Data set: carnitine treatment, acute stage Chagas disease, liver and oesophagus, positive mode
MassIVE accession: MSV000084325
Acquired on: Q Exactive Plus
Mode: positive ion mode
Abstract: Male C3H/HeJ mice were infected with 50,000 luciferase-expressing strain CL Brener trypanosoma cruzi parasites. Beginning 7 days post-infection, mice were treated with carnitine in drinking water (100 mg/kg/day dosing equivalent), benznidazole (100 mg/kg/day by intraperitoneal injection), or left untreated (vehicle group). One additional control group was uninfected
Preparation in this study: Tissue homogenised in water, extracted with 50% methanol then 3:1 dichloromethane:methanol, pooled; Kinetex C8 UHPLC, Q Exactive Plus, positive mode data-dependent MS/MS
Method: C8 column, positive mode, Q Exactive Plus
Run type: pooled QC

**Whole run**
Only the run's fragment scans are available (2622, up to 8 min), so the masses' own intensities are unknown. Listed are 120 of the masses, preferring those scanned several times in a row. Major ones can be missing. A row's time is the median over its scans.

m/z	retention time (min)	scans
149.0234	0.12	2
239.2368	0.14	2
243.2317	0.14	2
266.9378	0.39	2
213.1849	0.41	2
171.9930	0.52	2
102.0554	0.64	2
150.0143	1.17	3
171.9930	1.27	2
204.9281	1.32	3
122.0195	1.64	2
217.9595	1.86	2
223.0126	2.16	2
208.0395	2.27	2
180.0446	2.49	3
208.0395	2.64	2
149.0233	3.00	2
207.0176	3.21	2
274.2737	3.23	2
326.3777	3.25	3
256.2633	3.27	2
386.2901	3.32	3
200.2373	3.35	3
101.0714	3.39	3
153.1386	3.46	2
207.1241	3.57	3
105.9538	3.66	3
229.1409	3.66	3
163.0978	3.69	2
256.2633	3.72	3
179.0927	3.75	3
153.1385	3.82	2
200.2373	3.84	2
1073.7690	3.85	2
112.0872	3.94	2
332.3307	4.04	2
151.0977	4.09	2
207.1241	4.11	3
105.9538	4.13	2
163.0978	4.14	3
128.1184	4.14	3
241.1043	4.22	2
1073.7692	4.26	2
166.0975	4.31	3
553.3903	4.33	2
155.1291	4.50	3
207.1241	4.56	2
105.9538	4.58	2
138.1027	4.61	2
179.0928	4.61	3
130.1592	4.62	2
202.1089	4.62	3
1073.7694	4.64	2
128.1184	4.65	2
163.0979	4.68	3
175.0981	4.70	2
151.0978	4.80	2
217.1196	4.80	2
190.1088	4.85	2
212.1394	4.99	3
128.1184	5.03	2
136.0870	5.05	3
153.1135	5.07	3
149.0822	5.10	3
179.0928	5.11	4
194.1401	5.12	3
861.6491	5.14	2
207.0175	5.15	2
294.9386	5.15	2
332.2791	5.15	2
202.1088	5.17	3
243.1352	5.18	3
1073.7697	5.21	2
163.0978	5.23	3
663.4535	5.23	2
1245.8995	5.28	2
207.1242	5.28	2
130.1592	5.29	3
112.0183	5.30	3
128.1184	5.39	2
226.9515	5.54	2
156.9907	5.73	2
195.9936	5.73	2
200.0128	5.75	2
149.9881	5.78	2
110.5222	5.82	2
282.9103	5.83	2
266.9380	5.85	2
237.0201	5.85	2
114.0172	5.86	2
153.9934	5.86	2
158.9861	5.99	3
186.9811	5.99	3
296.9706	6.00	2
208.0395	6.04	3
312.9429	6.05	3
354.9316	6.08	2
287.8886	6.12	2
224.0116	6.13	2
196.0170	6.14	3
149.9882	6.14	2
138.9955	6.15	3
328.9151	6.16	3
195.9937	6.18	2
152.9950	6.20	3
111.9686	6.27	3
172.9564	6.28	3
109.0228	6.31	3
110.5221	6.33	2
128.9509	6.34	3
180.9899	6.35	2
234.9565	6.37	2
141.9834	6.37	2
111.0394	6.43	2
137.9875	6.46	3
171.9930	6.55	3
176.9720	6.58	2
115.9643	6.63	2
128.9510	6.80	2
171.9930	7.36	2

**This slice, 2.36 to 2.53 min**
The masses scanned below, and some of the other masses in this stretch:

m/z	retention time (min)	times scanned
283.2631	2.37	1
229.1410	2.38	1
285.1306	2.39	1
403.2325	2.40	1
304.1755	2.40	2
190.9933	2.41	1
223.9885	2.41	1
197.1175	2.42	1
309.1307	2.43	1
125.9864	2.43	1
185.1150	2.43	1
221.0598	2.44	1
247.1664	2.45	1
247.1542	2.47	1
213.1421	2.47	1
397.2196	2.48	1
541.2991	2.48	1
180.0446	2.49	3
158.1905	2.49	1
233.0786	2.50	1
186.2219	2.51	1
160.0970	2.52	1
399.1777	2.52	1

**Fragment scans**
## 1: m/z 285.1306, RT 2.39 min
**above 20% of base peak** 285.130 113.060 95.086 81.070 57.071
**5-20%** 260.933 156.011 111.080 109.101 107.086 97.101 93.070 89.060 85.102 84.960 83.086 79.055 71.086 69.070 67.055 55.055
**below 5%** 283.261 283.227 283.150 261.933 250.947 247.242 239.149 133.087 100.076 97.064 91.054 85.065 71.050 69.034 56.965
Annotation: Ion formula probably C12H22NaO6+. This ion alone may not settle the call. Estimated probability 0.86.
Peak assignments: 55.055 C4H7+; 57.071 C4H9+; 67.055 C5H7+; 69.034 C4H5O+; 69.070 C5H9+; 71.050 C4H7O+; 71.086 C5H11+; 79.055 C6H7+; 81.070 C6H9+; 83.086 C6H11+; 85.065 C5H9O+; 85.102 C6H13+; 89.060 C4H9O2+; 91.054 C7H7+; 93.070 C7H9+; 95.086 C7H11+; 97.064 C6H9O+; 97.101 C7H13+; 107.086 C8H11+; 109.101 C8H13+; 111.080 C7H11O+; 113.060 C6H9O2+; 133.087 C6H13O3+; 285.130 C12H22NaO6+ (precursor)

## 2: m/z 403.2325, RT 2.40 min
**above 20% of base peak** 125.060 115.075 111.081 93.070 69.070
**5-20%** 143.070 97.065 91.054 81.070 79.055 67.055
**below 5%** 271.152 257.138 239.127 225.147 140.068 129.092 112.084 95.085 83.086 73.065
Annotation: Likely formula C20H34O8 ([M+H]+, ion C20H35O8+). Estimated probability 0.76.
Peak assignments: 67.055 C5H7+; 69.070 C5H9+; 79.055 C6H7+; 81.070 C6H9+; 91.054 C7H7+; 93.070 C7H9+; 97.065 C6H9O+; 111.081 C7H11O+; 115.075 C6H11O2+; 125.060 C7H9O2+; 143.070 C7H11O3+

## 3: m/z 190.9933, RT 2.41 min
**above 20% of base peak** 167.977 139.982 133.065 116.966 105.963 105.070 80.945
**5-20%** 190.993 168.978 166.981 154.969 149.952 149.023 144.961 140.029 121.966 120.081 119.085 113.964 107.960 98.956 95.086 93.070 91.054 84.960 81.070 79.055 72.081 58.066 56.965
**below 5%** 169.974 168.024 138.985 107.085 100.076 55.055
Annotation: Reads as inorganic or metal-containing ion. Estimated probability 0.80.

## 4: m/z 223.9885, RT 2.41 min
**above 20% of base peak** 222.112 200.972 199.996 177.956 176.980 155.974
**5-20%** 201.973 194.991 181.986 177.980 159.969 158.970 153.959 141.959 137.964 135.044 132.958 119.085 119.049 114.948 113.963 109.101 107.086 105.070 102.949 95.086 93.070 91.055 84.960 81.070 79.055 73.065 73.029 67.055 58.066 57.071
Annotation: Reads as inorganic or metal-containing ion. A better scan would help confirm this. Estimated probability 0.78.

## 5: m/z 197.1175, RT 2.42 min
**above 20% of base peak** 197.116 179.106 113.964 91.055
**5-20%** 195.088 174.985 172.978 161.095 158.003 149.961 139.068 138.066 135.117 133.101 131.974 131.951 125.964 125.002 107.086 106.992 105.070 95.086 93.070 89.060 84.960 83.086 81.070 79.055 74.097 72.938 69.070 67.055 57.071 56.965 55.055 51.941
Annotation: Likely formula C11H16O3 ([M+H]+, ion C11H17O3+). A better scan would help confirm this. Estimated probability 0.78.
Possible structures for C11H16O3 [M+H]+ (probability): Loliolide, CC1(C)CC(O)CC2(C)OC(=O)C=C12, p=0.18; something else, p=0.82
Peak assignments: 55.055 C4H7+; 57.071 C4H9+; 67.055 C5H7+; 69.070 C5H9+; 79.055 C6H7+; 81.070 C6H9+; 83.086 C6H11+; 91.055 C7H7+; 93.070 C7H9+; 95.086 C7H11+; 105.070 C8H9+; 107.086 C8H11+; 133.101 C10H13+; 135.117 C10H15+; 161.095 C11H13O+; 179.106 C11H15O2+; 197.116 C11H17O3+ (precursor)

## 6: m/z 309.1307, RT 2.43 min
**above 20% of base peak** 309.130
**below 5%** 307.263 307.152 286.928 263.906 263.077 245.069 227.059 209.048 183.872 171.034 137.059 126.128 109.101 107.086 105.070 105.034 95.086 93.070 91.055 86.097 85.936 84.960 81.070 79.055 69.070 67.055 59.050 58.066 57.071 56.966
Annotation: Small ions: 126.128 C8H16N+, 109.101 C8H13+, 107.086 C8H11+, 105.070 C8H9+, 95.086 C7H11+, 93.070 C7H9+, 91.055 C7H7+, 86.097 C5H12N+, 81.070 C6H9+, 79.055 C6H7+, 69.070 C5H9+, 67.055 C5H7+, 59.050 C3H7O+, 57.071 C4H9+. Often a marker: 91.055 (benzyl or tropylium), 86.097 (leucine or isoleucine immonium); isomers are possible.

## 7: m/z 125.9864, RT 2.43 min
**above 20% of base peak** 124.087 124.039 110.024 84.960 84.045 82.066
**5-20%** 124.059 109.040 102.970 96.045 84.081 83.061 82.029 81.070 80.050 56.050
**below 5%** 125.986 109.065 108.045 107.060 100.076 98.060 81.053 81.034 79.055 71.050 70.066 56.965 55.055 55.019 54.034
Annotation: No annotation.

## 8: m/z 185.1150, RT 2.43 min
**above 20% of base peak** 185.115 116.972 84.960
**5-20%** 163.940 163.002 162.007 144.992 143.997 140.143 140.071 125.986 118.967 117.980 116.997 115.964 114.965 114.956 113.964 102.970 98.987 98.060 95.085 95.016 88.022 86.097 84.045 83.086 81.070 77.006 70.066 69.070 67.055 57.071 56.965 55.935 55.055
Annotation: Small ions: 57.071 C4H9+.

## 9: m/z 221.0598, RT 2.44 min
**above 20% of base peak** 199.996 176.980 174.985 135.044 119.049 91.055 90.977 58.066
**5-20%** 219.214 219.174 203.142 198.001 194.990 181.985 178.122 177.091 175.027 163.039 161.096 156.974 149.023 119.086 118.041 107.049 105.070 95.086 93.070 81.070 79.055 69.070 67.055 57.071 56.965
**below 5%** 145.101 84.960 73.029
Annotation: The ion is C15H9O2+. May be an in-source fragment. Much of the strong signal is not assigned to this ion.

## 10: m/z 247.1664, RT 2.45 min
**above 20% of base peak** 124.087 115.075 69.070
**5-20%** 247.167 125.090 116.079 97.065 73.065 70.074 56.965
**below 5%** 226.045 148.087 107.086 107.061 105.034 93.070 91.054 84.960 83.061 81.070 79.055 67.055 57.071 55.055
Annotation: The ion is C12H19N6+. A better scan would help confirm this. Estimated probability 0.90.
Peak assignments: 67.055 C5H7+; 69.070 C5H9+; 79.055 C6H7+; 124.087 C6H10N3+; 148.087 C8H10N3+; 247.167 C12H19N6+ (precursor)

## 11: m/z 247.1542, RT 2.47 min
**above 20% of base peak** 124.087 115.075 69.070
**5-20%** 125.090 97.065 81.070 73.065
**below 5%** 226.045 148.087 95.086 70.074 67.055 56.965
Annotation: Ion formula probably C12H23O5+. This ion alone may not settle the call. Estimated probability 0.75.
Peak assignments: 69.070 C5H9+; 73.065 C4H9O+; 81.070 C6H9+; 95.086 C7H11+; 97.065 C6H9O+; 115.075 C6H11O2+

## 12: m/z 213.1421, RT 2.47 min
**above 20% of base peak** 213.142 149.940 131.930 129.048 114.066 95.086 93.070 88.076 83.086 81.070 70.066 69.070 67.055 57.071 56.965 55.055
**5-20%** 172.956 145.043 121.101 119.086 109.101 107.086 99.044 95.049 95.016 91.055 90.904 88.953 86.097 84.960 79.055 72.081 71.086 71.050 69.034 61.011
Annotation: Small ions: 121.101 C9H13+, 109.101 C8H13+, 107.086 C8H11+, 95.086 C7H11+, 93.070 C7H9+, 86.097 C5H12N+, 83.086 C6H11+, 81.070 C6H9+, 79.055 C6H7+, 72.081 C4H10N+, 71.086 C5H11+, 70.066 C4H8N+, 69.070 C5H9+, 67.055 C5H7+, 57.071 C4H9+, 55.055 C4H7+. Often a marker: 86.097 (leucine or isoleucine immonium), 70.066 (proline immonium); isomers are possible.

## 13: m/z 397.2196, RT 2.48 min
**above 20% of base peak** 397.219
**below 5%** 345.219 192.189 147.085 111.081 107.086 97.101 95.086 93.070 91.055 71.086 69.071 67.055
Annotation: Ion formula probably C19H34NaO7+. This ion alone may not settle the call. Estimated probability 0.60.
Peak assignments: 67.055 C5H7+; 69.071 C5H9+; 71.086 C5H11+; 91.055 C7H7+; 93.070 C7H9+; 95.086 C7H11+; 97.101 C7H13+; 107.086 C8H11+; 111.081 C7H11O+; 397.219 C19H34NaO7+ (precursor)

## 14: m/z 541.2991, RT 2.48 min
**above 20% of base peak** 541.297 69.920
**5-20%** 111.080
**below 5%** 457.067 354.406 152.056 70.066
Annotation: Small ions: 111.080 C7H11O+, 70.066 C4H8N+.

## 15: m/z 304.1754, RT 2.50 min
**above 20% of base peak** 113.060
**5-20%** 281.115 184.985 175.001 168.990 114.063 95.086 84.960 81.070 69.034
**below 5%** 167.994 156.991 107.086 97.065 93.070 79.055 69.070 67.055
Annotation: Ion formula probably C14H26NO6+. Estimated probability 0.84. Class: Carboxylic acids and derivatives.
Possible structures for C14H22O6 [M+NH4]+ (probability): C=C(C)C(=O)OCCOCCOCCOC(=O)C(=C)C, p=0.44; C=C(C)C(=O)OCCOC(C)OCCOC(=O)C(=C)C, p=0.10; something else, p=0.46
Peak assignments: 69.034 C4H5O+; 81.070 C6H9+; 95.086 C7H11+; 113.060 C6H9O2+

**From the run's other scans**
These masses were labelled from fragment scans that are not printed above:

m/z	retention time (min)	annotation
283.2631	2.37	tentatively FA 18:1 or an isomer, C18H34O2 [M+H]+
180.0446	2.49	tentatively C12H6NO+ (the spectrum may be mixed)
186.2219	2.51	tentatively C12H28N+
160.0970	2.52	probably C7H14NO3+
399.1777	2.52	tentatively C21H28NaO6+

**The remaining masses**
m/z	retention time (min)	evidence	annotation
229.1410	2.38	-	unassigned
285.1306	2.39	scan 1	tentatively C12H22NaO6+
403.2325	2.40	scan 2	probably C20H34O8 [M+H]+
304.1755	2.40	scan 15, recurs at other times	tentatively C14H26NO6+ (perhaps background, or a peak's tail)
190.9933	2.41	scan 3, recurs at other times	probably an inorganic or metal-containing ion (perhaps background, or a peak's tail)
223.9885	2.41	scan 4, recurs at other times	probably an inorganic or metal-containing ion (perhaps background, or a peak's tail)
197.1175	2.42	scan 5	probably C11H16O3 [M+H]+
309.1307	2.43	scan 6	unassigned
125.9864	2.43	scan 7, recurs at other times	unassigned (perhaps background, or a peak's tail)
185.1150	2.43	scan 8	unassigned
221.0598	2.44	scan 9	probably C15H9O2+ (the spectrum may be mixed)
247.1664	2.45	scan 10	probably C12H19N6+
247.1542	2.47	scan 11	tentatively C12H23O5+
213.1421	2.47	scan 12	unassigned
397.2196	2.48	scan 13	tentatively C19H34NaO7+
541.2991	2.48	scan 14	unassigned
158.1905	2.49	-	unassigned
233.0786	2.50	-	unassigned